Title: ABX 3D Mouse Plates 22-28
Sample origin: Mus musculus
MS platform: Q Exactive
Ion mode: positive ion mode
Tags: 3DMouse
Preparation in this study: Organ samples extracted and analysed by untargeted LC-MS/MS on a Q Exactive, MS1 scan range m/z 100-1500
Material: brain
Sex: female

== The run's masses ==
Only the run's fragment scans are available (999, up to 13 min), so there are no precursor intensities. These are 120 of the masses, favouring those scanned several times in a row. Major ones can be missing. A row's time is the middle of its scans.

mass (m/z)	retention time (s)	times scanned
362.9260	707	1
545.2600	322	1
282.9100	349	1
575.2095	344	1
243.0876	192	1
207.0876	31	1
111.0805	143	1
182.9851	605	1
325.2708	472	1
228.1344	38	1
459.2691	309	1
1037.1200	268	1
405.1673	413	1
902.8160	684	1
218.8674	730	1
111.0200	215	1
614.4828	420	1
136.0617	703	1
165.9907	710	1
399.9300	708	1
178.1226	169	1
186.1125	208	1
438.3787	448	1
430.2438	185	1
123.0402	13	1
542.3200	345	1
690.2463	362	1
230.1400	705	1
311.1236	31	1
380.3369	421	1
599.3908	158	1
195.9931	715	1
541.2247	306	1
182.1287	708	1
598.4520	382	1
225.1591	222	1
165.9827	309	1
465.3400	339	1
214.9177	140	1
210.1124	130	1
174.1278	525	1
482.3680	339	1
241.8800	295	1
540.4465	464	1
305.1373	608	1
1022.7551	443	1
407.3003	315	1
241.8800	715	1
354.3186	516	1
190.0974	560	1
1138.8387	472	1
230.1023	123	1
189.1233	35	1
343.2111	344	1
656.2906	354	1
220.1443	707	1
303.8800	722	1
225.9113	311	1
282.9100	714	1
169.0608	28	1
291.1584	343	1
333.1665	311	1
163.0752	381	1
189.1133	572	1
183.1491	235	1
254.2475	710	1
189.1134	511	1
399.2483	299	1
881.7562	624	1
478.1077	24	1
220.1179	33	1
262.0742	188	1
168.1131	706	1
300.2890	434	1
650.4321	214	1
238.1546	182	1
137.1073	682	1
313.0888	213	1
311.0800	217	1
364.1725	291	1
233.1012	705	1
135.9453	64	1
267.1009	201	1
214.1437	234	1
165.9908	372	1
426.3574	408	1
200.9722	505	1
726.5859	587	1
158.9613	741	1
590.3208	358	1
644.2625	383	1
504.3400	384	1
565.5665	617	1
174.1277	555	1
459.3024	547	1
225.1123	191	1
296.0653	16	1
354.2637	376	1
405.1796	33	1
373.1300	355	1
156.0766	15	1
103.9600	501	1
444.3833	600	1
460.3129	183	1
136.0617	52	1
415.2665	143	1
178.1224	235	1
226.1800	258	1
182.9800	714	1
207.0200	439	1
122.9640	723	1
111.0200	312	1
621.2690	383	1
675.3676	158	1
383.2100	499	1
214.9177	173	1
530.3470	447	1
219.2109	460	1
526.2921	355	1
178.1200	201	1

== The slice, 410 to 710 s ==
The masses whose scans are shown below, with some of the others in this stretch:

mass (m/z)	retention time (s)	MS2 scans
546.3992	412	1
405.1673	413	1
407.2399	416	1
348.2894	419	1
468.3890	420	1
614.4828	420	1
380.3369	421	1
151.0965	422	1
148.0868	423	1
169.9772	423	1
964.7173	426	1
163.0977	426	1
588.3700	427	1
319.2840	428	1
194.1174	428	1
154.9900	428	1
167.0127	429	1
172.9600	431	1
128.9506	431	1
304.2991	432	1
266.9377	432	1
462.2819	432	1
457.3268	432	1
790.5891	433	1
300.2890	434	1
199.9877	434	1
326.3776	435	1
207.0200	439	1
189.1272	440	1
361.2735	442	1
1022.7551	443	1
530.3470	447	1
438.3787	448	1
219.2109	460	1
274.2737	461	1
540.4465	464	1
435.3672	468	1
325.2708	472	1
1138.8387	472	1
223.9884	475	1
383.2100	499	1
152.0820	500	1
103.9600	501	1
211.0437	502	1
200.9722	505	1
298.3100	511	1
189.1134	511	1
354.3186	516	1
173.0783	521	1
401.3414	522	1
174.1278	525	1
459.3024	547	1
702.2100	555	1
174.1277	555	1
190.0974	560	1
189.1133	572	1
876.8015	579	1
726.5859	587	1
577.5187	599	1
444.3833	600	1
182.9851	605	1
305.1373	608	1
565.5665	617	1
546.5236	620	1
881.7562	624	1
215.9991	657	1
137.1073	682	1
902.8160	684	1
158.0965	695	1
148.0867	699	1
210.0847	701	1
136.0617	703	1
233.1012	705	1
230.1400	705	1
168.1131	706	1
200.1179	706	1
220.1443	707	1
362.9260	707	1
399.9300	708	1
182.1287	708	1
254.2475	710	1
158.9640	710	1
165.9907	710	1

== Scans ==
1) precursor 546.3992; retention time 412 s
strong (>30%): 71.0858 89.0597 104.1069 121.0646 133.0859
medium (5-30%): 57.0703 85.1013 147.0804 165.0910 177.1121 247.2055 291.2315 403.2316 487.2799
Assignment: The ion is C29H56NO8+. Class: Phenol ethers.
Fragment ions: 57.0703 C4H9+; 71.0858 C5H11+; 85.1013 C6H13+; 121.0646 C8H9O+; 147.0804 C10H11O+; 165.0910 C10H13O2+; 247.2055 C17H27O+; 291.2315 C19H31O2+; 403.2316 C20H35O8+

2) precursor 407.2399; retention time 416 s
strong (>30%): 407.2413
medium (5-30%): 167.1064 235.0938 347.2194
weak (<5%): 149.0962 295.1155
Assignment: Ion C21H36NaO6+, likely [M+Na]+ of C21H36O6; structure open.
Fragment ions: 149.0962 C10H13O+; 167.1064 C10H15O2+; 235.0938 C11H16NaO4+; 295.1155 C13H20NaO6+; 347.2194 C19H32NaO4+; 407.2413 C21H36NaO6+ (precursor)

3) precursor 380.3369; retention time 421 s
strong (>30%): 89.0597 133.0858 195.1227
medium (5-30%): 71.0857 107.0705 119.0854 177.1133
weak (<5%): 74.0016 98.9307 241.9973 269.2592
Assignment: [M+NH4]+ of C20H42O5; a weak lead is 3,6,9,12-Tetraoxatetracosan-1-ol, CCCCCCCCCCCCOCCOCCOCCOCCO or something close to it. Class: Organooxygen compounds.
Fragment ions: 71.0857 C5H11+; 107.0705 C4H11O3+; 119.0854 C9H11+; 195.1227 C8H19O5+

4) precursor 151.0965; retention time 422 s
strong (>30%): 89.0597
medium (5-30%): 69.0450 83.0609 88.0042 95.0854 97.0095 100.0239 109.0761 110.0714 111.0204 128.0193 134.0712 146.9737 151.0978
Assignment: [M+H]+ of C6H14O4, probably Triethylene glycol, OCCOCCOCCO.

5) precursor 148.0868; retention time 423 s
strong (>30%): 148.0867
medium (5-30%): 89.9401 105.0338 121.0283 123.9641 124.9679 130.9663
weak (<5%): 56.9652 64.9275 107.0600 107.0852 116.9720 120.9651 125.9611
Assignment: The ion is C8H10N3+. A better scan would help confirm this.

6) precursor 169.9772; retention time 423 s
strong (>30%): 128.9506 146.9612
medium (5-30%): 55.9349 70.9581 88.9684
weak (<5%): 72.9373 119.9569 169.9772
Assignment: Likely inorganic or metal-containing ion.

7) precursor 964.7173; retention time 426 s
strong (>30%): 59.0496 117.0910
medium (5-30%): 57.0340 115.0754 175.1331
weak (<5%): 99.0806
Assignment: [M+NH4]+ of C48H98O17, probably CC(O)COC(C)COC(C)COC(C)COC(C)COC(C)COC(C)COC(C)COC(C)COC(C)COC(C)COC(C)COC(C)COC(C)COC(C)COC(C)CO. Class: Organooxygen compounds.
Fragment ions: 57.0340 C3H5O+; 59.0496 C3H7O+; 115.0754 C6H11O2+; 117.0910 C6H13O2+; 175.1331 C9H19O3+
Structure candidates for C48H98O17 [M+NH4]+, most likely first: CC(O)COC(C)COC(C)COC(C)COC(C)COC(C)COC(C)COC(C)COC(C)COC(C)COC(C)COC(C)COC(C)COC(C)COC(C)COC(C)CO: 0.74; not listed: 0.26

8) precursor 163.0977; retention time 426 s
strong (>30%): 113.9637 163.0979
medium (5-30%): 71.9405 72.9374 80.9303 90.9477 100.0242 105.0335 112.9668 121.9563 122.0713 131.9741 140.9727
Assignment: Tentative composition C8H11N4+. The call may need more than this one scan. Some main peaks are unassigned, so the spectrum may be mixed.

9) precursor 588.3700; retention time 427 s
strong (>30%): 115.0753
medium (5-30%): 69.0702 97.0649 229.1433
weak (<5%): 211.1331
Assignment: By mass alone: 115.0753 C6H11O2+, 97.0649 C6H9O+, 69.0702 C5H9+. Ranked ion formulas (unconfirmed): C37H50NO5+ 0.12.

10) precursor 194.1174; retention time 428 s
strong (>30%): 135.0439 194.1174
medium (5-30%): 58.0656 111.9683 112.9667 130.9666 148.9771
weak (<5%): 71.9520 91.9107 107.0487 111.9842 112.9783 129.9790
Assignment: [M]+ of C11H16NO2; best candidate, uncertain: (4-carboxyphenyl)methyl-trimethylazanium, C[N+](C)(C)Cc1ccc(C(=O)O)cc1.
Fragment ions: 58.0656 C3H8N+; 107.0487 C7H7O+; 135.0439 C8H7O2+; 194.1174 C11H16NO2+ (precursor)
Structure candidates for C11H16NO2 [M]+, most likely first: (4-carboxyphenyl)methyl-trimethylazanium, C[N+](C)(C)Cc1ccc(C(=O)O)cc1: 0.53; not listed: 0.47

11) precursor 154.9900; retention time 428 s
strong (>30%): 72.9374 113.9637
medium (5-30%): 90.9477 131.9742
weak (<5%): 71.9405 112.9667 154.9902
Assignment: Likely inorganic or metal-containing ion.

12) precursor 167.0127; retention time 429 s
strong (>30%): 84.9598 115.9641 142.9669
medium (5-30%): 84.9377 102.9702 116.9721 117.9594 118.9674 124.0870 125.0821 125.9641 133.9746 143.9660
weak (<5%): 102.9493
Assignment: Likely inorganic or metal-containing ion.

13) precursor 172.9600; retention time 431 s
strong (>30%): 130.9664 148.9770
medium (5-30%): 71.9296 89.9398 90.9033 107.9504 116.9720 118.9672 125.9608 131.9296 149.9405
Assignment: Likely inorganic or metal-containing ion.

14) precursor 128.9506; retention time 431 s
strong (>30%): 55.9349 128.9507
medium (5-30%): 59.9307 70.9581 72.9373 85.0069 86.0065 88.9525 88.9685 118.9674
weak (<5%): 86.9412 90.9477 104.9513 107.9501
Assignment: Likely inorganic or metal-containing ion.

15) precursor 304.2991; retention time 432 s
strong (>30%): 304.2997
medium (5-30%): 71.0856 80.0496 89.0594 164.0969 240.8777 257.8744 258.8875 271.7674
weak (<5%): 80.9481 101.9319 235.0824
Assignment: [M]+ of C21H38N; a weak lead is Cetylpyridinium, CCCCCCCCCCCCCCCC[n+]1ccccc1 or something close to it.

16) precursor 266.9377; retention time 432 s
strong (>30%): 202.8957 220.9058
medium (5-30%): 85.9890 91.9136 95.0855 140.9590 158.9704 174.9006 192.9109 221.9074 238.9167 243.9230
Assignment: Likely inorganic or metal-containing ion.

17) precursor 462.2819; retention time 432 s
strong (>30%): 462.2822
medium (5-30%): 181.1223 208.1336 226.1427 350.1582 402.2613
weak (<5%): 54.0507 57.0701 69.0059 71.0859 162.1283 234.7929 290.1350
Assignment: Tentative composition C24H41NNaO6+.
Fragment ions: 57.0701 C4H9+; 71.0859 C5H11+; 162.1283 C11H16N+; 181.1223 C11H17O2+; 208.1336 C12H18NO2+; 226.1427 C12H20NO3+; 350.1582 C16H25NNaO6+; 402.2613 C22H37NNaO4+; 462.2822 C24H41NNaO6+ (precursor)

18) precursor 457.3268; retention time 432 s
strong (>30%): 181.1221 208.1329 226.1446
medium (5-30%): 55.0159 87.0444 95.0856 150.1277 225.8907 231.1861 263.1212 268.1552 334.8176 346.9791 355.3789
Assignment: Tentative composition C24H45N2O6+.
Fragment ions: 87.0444 C4H7O2+; 95.0856 C7H11+; 150.1277 C10H16N+; 181.1221 C11H17O2+; 208.1329 C12H18NO2+; 226.1446 C12H20NO3+; 231.1861 C15H23N2+; 268.1552 C14H22NO4+

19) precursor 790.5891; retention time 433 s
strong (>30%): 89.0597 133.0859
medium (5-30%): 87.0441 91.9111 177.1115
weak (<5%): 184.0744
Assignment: Tentative composition C39H84NO14+.
Fragment ions: 87.0441 C4H7O2+; 89.0597 C4H9O2+; 133.0859 C6H13O3+; 177.1115 C8H17O4+
Structure candidates for C39H80O14 [M+NH4]+, most likely first: CCCCCCCCCCCCCOCCOCCOCCOCCOCCOCCOCCOCCOCCOCCOCCOCCOCCO: 0.47; not listed: 0.53

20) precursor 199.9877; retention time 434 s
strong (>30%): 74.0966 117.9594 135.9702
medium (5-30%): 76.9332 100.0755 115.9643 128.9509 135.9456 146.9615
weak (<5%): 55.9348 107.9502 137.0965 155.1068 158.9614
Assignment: Likely inorganic or metal-containing ion.

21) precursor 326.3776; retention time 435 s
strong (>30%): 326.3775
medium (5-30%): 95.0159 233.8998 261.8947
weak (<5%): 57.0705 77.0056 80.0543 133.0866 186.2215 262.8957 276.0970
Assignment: Tentative composition C22H48N+.

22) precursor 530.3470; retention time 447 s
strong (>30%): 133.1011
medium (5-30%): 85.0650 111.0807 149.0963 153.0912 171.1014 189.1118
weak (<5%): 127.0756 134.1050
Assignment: The ion is C31H48NO6+. Class: Benzene and substituted derivatives.
Fragment ions: 85.0650 C5H9O+; 111.0807 C7H11O+; 133.1011 C10H13+; 149.0963 C10H13O+; 153.0912 C9H13O2+; 171.1014 C9H15O3+; 189.1118 C9H17O4+

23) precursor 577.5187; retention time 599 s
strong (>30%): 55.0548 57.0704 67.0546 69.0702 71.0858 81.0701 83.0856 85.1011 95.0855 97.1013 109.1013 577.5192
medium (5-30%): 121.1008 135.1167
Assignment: Tentative composition C37H69O4+.
Fragment ions: 55.0548 C4H7+; 57.0704 C4H9+; 67.0546 C5H7+; 69.0702 C5H9+; 71.0858 C5H11+; 81.0701 C6H9+; 83.0856 C6H11+; 85.1011 C6H13+; 95.0855 C7H11+; 97.1013 C7H13+; 109.1013 C8H13+; 121.1008 C9H13+; 135.1167 C10H15+; 577.5192 C37H69O4+ (precursor)

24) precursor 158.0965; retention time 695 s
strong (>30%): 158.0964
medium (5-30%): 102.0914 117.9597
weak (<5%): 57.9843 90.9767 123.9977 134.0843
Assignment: Likely inorganic or metal-containing ion. A better scan would help confirm this.

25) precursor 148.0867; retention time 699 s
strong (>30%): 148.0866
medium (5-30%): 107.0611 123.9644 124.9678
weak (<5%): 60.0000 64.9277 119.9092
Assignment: Tentative composition C8H10N3+.

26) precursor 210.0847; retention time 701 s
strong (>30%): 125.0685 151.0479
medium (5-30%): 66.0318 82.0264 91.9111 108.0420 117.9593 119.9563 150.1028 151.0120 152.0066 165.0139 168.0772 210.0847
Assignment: Tentative composition C7H13N3NaO3+.
Fragment ions: 66.0318 C2H5NNa+; 82.0264 C2H5NNaO+; 108.0420 C4H7NNaO+; 125.0685 C4H10N2NaO+; 151.0120 C4H4N2NaO3+; 151.0479 C5H8N2NaO2+; 152.0066 C3H3N3NaO3+; 168.0772 C7H10N3O2+; 210.0847 C7H13N3NaO3+ (precursor)
Structure candidates for C7H13N3O3 [M+Na]+, most likely first: CC(=O)NC(=O)NC(C)NC(C)=O (in silico): 0.17; not listed: 0.83

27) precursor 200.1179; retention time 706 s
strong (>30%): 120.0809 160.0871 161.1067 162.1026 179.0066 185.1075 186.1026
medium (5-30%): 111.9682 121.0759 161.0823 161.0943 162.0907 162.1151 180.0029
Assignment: By mass alone: 162.1026 C9H12N3+, 160.0871 C9H10N3+, 121.0759 C7H9N2+, 120.0809 C8H10N+.

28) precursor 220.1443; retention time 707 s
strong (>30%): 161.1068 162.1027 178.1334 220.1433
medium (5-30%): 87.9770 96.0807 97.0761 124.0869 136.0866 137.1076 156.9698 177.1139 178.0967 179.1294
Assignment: Ion C12H18N3O+, likely [M+H]+ of C12H17N3O; structure open.
Fragment ions: 96.0807 C6H10N+; 97.0761 C5H9N2+; 124.0869 C6H10N3+; 136.0866 C7H10N3+; 137.1076 C8H13N2+; 161.1068 C10H13N2+; 162.1027 C9H12N3+; 178.0967 C9H12N3O+; 178.1334 C10H16N3+; 220.1433 C12H18N3O+ (precursor)

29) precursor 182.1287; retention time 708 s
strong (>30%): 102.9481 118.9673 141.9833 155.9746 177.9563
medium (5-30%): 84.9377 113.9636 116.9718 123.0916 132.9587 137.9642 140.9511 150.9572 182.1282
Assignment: Tentative composition C9H16N3O+. This ion alone may not settle the call. Some main peaks are unassigned, so the spectrum may be mixed.

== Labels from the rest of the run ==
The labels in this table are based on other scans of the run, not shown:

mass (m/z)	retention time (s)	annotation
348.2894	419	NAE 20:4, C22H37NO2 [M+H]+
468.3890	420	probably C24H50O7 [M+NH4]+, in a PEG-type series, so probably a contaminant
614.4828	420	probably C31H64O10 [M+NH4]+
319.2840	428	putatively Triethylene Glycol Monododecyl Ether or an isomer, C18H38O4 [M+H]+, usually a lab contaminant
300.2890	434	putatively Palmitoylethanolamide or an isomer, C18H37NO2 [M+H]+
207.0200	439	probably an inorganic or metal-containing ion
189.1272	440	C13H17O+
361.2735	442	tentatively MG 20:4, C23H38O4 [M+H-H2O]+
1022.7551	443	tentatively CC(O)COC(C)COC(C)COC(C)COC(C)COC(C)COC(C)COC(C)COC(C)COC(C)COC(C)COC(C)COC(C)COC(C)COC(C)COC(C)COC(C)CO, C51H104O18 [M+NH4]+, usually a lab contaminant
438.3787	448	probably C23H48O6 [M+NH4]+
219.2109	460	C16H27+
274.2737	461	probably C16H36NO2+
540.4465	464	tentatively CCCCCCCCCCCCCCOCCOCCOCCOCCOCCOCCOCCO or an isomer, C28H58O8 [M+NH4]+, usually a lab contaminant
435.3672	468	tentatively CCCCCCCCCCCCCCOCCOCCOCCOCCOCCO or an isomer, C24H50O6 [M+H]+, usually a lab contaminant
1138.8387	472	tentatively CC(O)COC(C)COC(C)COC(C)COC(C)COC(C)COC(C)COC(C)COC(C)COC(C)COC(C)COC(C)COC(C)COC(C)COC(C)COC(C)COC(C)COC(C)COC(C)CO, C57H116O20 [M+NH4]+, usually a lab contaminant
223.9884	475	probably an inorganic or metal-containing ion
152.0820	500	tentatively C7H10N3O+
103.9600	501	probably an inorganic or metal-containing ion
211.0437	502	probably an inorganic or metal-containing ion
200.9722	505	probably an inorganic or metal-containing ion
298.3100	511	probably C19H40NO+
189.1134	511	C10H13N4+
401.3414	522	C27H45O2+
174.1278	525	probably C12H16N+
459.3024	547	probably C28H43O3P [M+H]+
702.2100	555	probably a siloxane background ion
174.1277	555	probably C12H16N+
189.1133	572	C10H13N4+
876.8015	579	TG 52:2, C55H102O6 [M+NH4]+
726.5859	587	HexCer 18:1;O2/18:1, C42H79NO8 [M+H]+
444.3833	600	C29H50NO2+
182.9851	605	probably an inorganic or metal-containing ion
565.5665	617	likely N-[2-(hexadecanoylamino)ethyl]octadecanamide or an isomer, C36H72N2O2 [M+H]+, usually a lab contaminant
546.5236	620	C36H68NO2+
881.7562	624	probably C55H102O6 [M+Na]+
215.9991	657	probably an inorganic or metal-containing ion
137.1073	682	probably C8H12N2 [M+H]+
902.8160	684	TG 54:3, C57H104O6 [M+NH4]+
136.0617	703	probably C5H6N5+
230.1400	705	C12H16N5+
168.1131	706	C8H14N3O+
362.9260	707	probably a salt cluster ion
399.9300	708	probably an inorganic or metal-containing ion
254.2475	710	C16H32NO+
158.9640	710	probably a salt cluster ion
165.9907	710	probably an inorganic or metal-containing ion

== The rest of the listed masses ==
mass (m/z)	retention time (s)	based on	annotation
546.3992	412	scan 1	C29H56NO8+, in a PEG-type series, so probably a contaminant
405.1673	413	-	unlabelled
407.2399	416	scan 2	probably C21H36O6 [M+Na]+
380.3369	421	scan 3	tentatively 3,6,9,12-Tetraoxatetracosan-1-ol or an isomer, C20H42O5 [M+NH4]+, usually a lab contaminant
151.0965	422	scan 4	likely Triethylene glycol, C6H14O4 [M+H]+, usually a lab contaminant
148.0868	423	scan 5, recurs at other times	probably C8H10N3+ (perhaps background, or a peak's tail)
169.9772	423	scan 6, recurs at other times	probably an inorganic or metal-containing ion (perhaps background, or a peak's tail)
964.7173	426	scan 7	likely CC(O)COC(C)COC(C)COC(C)COC(C)COC(C)COC(C)COC(C)COC(C)COC(C)COC(C)COC(C)COC(C)COC(C)COC(C)COC(C)CO, C48H98O17 [M+NH4]+, usually a lab contaminant
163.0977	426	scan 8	tentatively C8H11N4+ (the spectrum may be mixed)
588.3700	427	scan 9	unlabelled
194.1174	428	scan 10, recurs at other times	tentatively (4-carboxyphenyl)methyl-trimethylazanium, C11H16NO2 [M]+, usually a lab contaminant (perhaps background, or a peak's tail)
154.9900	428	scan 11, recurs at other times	probably an inorganic or metal-containing ion (perhaps background, or a peak's tail)
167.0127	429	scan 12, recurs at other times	probably an inorganic or metal-containing ion (perhaps background, or a peak's tail)
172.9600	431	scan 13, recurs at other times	probably an inorganic or metal-containing ion (perhaps background, or a peak's tail)
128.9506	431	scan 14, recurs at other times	probably an inorganic or metal-containing ion (perhaps background, or a peak's tail)
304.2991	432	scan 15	tentatively Cetylpyridinium or an isomer, C21H38N [M]+, usually a lab contaminant
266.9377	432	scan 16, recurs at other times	probably an inorganic or metal-containing ion (perhaps background, or a peak's tail)
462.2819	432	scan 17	tentatively C24H41NNaO6+
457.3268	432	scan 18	tentatively C24H45N2O6+
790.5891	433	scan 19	tentatively C39H84NO14+
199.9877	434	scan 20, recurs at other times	probably an inorganic or metal-containing ion (perhaps background, or a peak's tail)
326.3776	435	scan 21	tentatively C22H48N+
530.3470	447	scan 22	C31H48NO6+
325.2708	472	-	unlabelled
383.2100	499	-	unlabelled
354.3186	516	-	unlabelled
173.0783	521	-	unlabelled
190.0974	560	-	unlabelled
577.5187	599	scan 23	tentatively C37H69O4+
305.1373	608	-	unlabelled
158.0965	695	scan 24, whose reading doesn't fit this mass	unlabelled
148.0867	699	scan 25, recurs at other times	tentatively C8H10N3+ (perhaps background, or a peak's tail)
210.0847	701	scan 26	tentatively C7H13N3NaO3+
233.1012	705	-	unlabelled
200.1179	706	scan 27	unlabelled
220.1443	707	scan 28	probably C12H17N3O [M+H]+
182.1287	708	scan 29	tentatively C9H16N3O+ (the spectrum may be mixed)